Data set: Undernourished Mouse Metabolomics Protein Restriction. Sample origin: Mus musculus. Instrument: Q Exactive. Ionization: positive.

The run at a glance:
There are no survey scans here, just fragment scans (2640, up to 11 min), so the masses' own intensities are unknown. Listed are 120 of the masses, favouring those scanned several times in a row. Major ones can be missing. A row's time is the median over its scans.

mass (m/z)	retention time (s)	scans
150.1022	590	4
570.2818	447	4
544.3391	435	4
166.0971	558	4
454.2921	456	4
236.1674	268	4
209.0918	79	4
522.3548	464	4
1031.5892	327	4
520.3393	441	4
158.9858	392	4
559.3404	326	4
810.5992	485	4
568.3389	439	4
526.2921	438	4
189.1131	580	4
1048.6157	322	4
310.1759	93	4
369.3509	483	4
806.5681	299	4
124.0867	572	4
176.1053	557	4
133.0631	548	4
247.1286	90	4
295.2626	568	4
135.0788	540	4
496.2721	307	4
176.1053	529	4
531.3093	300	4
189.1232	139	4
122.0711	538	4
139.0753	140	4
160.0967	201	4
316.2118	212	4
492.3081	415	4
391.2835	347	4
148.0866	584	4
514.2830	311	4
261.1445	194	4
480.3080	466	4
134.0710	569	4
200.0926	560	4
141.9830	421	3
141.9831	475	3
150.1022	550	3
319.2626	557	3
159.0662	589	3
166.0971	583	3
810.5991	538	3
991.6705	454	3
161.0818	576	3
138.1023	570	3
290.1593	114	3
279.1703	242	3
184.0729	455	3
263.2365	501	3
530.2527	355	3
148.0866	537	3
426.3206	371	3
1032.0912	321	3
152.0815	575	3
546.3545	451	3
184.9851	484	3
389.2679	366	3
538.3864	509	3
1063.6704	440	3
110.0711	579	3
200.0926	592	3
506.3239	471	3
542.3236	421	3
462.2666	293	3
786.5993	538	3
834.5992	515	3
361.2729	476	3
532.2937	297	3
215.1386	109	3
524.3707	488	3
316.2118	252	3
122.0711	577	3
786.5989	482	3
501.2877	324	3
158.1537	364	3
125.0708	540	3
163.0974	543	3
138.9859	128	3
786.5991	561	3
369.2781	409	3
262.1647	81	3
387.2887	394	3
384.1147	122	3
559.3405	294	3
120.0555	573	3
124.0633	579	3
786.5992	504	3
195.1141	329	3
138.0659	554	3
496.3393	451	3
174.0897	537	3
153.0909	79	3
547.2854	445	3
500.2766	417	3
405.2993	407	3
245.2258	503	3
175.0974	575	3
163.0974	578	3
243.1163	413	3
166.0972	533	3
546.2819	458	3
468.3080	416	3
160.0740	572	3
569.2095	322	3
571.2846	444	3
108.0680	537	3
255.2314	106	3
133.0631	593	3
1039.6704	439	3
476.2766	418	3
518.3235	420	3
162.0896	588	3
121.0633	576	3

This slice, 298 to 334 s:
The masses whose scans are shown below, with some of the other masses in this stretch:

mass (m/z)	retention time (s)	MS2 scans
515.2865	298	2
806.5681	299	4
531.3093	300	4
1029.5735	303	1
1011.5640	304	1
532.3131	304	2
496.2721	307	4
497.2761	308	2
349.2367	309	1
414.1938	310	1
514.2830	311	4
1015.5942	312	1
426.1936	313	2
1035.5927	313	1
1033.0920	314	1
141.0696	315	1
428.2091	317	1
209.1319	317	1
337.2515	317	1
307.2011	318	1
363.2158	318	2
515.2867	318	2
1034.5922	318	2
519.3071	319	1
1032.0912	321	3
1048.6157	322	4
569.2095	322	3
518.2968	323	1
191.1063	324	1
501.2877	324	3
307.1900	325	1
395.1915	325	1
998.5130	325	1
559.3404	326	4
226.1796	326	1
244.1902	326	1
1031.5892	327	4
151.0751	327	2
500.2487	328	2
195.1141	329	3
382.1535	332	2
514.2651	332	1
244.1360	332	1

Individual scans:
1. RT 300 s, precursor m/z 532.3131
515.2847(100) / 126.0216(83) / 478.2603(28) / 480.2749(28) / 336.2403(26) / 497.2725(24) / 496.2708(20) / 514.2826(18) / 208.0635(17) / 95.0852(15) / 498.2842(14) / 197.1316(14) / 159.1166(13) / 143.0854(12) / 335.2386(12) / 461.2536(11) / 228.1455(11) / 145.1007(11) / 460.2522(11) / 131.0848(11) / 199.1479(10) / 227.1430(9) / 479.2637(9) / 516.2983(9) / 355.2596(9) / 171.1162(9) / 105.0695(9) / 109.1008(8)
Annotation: C26H47N2O7S+; most likely C26H43NO7S as [M+NH4]+. No structure assigned. Class: Steroids and steroid derivatives. The selected precursor is its M+1 isotope peak.

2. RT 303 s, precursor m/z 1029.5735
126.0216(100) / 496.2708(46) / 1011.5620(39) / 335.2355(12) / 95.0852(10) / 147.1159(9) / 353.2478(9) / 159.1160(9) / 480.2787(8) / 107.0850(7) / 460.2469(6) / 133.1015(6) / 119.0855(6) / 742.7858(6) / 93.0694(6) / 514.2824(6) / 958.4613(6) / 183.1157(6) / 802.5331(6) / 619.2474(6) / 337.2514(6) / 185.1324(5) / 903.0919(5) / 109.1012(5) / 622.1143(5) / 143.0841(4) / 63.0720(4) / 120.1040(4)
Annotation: Mass differences fit H2O to 1011.5620. Low-mass fragments fit 159.1160 C12H15+, 147.1159 C11H15+, 119.0855 C9H11+, 107.0850 C8H11+, 95.0852 C7H11+, 93.0694 C7H9+. Formula: undetermined. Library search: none.

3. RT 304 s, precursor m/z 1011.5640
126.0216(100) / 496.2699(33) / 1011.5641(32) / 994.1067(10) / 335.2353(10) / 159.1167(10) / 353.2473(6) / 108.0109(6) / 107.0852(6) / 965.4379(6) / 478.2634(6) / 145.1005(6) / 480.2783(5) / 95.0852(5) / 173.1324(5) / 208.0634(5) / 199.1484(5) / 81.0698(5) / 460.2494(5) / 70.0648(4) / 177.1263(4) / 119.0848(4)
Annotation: Low-mass fragments fit 173.1324 C13H17+, 159.1167 C12H15+, 145.1005 C11H13+, 107.0852 C8H11+, 95.0852 C7H11+. Formula: undetermined. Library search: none.

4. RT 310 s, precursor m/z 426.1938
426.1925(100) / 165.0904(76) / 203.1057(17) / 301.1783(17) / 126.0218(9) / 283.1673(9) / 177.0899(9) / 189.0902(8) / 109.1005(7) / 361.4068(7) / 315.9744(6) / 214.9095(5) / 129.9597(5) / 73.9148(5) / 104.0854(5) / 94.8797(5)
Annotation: C21H32NO6S+; most likely C21H31NO6S as [M+H]+. No structure assigned.
Annotated peaks:
  426.1925 precursor
  301.1783 C19H25O3+
  203.1057 C13H15O2+
  189.0902 C12H13O2+
  177.0899 C11H13O2+
  165.0904 C10H13O2+
  129.9597 C3NO3S+
  126.0218 C2H8NO3S+
  109.1005 C8H13+

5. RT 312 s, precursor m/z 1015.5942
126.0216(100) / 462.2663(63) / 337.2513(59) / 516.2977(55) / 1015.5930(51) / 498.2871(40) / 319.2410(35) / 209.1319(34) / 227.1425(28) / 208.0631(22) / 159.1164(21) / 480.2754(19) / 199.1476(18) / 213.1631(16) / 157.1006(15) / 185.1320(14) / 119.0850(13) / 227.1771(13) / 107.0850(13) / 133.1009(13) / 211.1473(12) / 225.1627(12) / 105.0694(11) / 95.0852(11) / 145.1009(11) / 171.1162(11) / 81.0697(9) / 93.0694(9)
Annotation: Low-mass fragments fit 171.1162 C13H15+, 159.1164 C12H15+, 157.1006 C12H13+, 145.1009 C11H13+, 133.1009 C10H13+, 119.0850 C9H11+, 107.0850 C8H11+, 105.0694 C8H9+, 95.0852 C7H11+, 93.0694 C7H9+, 81.0697 C6H9+. Formula: undetermined. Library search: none.

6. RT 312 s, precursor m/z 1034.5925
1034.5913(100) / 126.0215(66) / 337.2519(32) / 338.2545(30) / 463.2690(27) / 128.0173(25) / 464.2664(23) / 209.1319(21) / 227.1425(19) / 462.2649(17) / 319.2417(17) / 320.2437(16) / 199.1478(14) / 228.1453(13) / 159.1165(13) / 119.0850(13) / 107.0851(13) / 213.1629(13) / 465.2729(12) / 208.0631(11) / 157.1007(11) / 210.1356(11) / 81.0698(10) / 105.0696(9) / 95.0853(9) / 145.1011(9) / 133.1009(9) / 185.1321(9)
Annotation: Low-mass fragments fit 159.1165 C12H15+, 157.1007 C12H13+, 145.1011 C11H13+, 133.1009 C10H13+, 119.0850 C9H11+, 107.0851 C8H11+, 105.0696 C8H9+, 95.0853 C7H11+, 81.0698 C6H9+. Formula: undetermined. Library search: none.

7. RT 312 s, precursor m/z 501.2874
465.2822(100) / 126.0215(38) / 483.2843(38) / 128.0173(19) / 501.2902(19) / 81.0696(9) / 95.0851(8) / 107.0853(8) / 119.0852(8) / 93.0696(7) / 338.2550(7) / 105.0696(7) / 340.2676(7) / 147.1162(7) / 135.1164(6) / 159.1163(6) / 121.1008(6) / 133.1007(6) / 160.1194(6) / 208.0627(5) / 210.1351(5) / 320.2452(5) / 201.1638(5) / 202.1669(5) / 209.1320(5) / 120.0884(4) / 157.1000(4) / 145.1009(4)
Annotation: Low-mass fragments fit 159.1163 C12H15+, 147.1162 C11H15+, 135.1164 C10H15+, 133.1007 C10H13+, 121.1008 C9H13+, 119.0852 C9H11+, 107.0853 C8H11+, 105.0696 C8H9+, 95.0851 C7H11+, 93.0696 C7H9+, 81.0696 C6H9+. Formula: undetermined. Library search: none.

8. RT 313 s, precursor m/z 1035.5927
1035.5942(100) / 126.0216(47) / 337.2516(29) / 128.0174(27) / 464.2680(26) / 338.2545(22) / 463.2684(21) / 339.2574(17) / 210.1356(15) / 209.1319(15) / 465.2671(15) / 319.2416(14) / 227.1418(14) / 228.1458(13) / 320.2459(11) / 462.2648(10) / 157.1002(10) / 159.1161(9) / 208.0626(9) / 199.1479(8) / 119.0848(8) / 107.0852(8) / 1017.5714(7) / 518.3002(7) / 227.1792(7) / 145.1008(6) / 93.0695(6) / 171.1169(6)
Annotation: Low-mass fragments fit 171.1169 C13H15+, 159.1161 C12H15+, 157.1002 C12H13+, 145.1008 C11H13+, 119.0848 C9H11+, 107.0852 C8H11+, 93.0695 C7H9+. Formula: undetermined. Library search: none.

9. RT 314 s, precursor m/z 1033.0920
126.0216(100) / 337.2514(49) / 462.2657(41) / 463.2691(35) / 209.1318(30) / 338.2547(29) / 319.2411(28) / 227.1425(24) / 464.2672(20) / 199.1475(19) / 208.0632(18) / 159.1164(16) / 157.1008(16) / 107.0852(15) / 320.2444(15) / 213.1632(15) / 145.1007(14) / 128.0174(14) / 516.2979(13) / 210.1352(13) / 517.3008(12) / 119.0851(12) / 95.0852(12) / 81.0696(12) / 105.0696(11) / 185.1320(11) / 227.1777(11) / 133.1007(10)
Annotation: Low-mass fragments fit 159.1164 C12H15+, 157.1008 C12H13+, 145.1007 C11H13+, 133.1007 C10H13+, 119.0851 C9H11+, 107.0852 C8H11+, 105.0696 C8H9+, 95.0852 C7H11+, 81.0696 C6H9+. Formula: undetermined. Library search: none.

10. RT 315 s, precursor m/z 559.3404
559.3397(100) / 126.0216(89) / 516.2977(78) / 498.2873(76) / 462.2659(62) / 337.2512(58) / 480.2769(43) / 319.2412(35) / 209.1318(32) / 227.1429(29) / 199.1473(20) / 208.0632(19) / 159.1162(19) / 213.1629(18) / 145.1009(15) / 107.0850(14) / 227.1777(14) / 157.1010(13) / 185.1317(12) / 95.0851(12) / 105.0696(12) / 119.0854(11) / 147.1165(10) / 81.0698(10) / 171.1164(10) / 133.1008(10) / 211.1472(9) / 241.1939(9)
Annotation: Ion formula probably C28H51N2O7S+. A better scan would help confirm this.
Annotated peaks:
  559.3397 precursor
  516.2977 C26H46NO7S+ (loss of C2H5N)
  498.2873 C26H44NO6S+ (loss of C2H7NO)
  480.2769 C26H42NO5S+
  462.2659 C26H40NO4S+
  337.2512 C16H37N2O3S+
  319.2412 C16H35N2O2S+
  241.1939 C18H25+
  227.1777 C17H23+
  227.1429 C16H19O+
  213.1629 C16H21+
  211.1472 C16H19+
  208.0632 C7H14NO4S+
  199.1473 C15H19+
  185.1317 C14H17+
  171.1164 C13H15+
  159.1162 C12H15+
  157.1010 C12H13+
  147.1165 C11H15+
  145.1009 C11H13+
  133.1008 C10H13+
  126.0216 C2H8NO3S+
  119.0854 C9H11+
  107.0850 C8H11+
  105.0696 C8H9+
  95.0851 C7H11+
  81.0698 C6H9+

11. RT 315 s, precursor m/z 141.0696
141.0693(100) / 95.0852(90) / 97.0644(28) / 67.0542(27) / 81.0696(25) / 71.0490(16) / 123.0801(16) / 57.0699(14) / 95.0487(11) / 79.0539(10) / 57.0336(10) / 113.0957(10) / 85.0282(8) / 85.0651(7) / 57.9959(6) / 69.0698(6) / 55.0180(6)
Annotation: Formula: undetermined. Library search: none.

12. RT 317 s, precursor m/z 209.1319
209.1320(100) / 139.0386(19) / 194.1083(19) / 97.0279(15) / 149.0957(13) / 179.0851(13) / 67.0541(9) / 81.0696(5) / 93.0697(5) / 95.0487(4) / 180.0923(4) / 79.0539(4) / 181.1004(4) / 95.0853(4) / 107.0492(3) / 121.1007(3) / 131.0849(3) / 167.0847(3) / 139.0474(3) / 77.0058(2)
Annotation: The ion is C16H17+. A better scan would help confirm this.
Annotated peaks:
  209.1320 precursor
  194.1083 C15H14+•
  181.1004 C14H13+ (loss of C2H4)
  180.0923 C14H12+•
  179.0851 C14H11+ (loss of C2H6)
  167.0847 C13H11+ (loss of C3H6)
  131.0849 C10H11+ (loss of C6H6)
  121.1007 C9H13+ (loss of C7H4)
  95.0853 C7H11+
  93.0697 C7H9+
  81.0696 C6H9+
  79.0539 C6H7+
  67.0541 C5H7+

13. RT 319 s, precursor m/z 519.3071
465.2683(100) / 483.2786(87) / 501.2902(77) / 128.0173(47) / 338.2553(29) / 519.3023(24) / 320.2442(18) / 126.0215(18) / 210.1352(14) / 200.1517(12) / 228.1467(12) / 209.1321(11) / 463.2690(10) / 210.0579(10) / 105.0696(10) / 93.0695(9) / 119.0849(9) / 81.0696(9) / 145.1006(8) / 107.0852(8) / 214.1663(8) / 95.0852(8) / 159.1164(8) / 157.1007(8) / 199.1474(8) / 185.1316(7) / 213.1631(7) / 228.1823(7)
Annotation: Low-mass fragments fit 159.1164 C12H15+, 157.1007 C12H13+, 145.1006 C11H13+, 119.0849 C9H11+, 107.0852 C8H11+, 105.0696 C8H9+, 95.0852 C7H11+, 93.0695 C7H9+, 81.0696 C6H9+. Formula: undetermined. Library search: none.

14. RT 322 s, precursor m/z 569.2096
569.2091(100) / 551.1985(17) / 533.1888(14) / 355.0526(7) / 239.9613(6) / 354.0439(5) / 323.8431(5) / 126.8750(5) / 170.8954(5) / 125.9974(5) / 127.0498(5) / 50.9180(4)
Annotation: Mass differences fit H2O to 551.1985, 2 H2O to 533.1888. Formula candidates: C27H34N2NaO10+ 0.83; C22H38N2O13P+ 0.10. Top candidate: [M+Na]+ of C27H34N2O10. Assuming C27H34N2NaO10+: peaks explained: 551.1985 C27H32N2NaO9+, 355.0526 C15H12N2NaO7+, 354.0439 C14H12NO10+, 127.0498 C5H7N2O2+. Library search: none.

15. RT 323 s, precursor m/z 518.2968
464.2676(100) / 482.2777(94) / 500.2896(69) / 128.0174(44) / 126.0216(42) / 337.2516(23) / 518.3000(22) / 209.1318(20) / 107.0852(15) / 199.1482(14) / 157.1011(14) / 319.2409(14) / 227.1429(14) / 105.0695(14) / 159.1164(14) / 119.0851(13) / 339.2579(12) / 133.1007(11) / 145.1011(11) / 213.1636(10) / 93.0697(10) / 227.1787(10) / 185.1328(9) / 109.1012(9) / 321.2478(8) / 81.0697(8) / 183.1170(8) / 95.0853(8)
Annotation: Low-mass fragments fit 159.1164 C12H15+, 157.1011 C12H13+, 145.1011 C11H13+, 133.1007 C10H13+, 119.0851 C9H11+, 109.1012 C8H13+, 107.0852 C8H11+, 105.0695 C8H9+, 95.0853 C7H11+, 93.0697 C7H9+, 81.0697 C6H9+. Formula: undetermined. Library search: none.

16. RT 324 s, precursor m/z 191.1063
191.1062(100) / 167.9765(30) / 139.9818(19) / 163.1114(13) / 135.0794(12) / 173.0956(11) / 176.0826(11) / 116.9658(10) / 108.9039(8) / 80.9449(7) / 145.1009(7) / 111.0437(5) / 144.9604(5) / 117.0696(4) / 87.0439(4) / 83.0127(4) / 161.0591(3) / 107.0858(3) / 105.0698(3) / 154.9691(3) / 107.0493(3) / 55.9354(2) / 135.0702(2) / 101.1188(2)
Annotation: The ion is C12H15O2+.

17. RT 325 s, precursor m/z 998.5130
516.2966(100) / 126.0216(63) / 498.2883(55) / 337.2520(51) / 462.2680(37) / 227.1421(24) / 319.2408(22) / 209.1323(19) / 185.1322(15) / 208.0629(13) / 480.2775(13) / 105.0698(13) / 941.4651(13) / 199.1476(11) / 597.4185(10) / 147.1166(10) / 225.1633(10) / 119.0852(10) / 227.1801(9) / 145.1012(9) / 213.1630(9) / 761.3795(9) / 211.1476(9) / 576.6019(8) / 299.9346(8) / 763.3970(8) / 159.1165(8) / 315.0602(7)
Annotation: Low-mass fragments fit 159.1165 C12H15+, 147.1166 C11H15+, 145.1012 C11H13+, 119.0852 C9H11+, 105.0698 C8H9+. Formula: undetermined. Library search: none.

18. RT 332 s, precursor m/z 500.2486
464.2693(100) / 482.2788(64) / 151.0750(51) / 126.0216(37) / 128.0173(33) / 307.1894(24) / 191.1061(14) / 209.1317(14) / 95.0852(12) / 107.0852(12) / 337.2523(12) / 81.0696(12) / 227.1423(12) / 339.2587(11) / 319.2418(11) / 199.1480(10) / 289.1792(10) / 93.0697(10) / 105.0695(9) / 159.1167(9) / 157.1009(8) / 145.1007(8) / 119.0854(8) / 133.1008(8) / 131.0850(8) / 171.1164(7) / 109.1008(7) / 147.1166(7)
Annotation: The ion is C24H38NO10+. A better scan would help confirm this. Much of the strong signal is not assigned to this ion.

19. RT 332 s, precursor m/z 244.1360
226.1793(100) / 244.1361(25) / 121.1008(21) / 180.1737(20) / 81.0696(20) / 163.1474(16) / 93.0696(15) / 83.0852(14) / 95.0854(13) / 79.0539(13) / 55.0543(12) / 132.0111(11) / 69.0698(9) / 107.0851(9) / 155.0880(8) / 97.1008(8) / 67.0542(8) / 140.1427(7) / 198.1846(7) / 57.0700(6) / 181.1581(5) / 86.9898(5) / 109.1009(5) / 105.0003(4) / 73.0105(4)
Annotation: C12H22NO2S+; most likely C12H21NO2S as [M+H]+. No structure assigned.
Annotated peaks:
  244.1361 precursor
  181.1581 C12H21O+ (loss of HNOS)
  180.1737 C12H22N+ (loss of O2S)
  163.1474 C12H19+ (loss of H3NO2S)
  155.0880 C9H15S+ (loss of C3H7NO2)
  140.1427 C9H18N+
  132.0111 C4H6NO2S+
  121.1008 C9H13+
  109.1009 C8H13+
  107.0851 C8H11+
  105.0003 C3H5O2S+
  97.1008 C7H13+
  95.0854 C7H11+
  93.0696 C7H9+
  86.9898 C3H3OS+
  83.0852 C6H11+
  81.0696 C6H9+
  79.0539 C6H7+
  73.0105 C3H5S+
  69.0698 C5H9+
  67.0542 C5H7+
  57.0700 C4H9+
  55.0543 C4H7+
Possible structures for C12H21NO2S [M+H]+ (probability):
  18% CCCCCC=CCC1NC(C(=O)O)CS1 (in silico)
  82% not listed

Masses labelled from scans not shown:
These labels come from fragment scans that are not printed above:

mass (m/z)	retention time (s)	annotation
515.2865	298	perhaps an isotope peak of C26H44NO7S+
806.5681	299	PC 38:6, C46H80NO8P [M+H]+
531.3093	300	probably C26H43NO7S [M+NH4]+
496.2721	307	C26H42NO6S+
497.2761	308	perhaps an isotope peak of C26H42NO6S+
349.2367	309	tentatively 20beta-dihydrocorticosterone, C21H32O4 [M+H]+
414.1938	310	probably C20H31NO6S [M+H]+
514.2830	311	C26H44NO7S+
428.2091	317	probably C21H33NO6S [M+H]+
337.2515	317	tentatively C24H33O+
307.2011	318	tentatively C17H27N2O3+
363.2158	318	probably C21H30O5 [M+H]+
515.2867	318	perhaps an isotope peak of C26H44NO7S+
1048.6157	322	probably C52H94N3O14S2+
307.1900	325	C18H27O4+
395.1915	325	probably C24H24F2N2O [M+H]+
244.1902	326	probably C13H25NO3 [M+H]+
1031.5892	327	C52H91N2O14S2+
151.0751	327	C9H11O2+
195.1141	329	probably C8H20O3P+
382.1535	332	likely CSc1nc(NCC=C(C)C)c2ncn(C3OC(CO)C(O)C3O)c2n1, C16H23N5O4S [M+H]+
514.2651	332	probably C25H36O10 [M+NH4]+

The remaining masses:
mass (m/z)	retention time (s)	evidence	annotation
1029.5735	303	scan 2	unassigned
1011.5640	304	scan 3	unassigned
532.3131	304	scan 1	perhaps an isotope peak of C26H47N2O7S+
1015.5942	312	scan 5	unassigned
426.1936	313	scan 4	probably C21H31NO6S [M+H]+
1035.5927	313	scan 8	unassigned
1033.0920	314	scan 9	unassigned
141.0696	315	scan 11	unassigned
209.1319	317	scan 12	probably C16H17+
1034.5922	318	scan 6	unassigned
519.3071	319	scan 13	unassigned
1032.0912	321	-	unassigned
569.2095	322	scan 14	unassigned
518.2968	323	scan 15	unassigned
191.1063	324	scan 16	probably C12H15O2+
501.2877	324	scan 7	unassigned
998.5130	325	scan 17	unassigned
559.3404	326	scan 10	tentatively C28H51N2O7S+
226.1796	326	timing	probably [M+H-H2O]+ of the molecule that gives 244.1902 (C13H25NO3)
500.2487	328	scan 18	probably C24H38NO10+ (the spectrum may be mixed)
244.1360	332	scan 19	probably C12H21NO2S [M+H]+

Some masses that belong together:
- At 326 s, 2 masses probably come from one molecule, C13H25NO3: 244.1902 [M+H]+ and 226.1796 [M+H-H2O]+.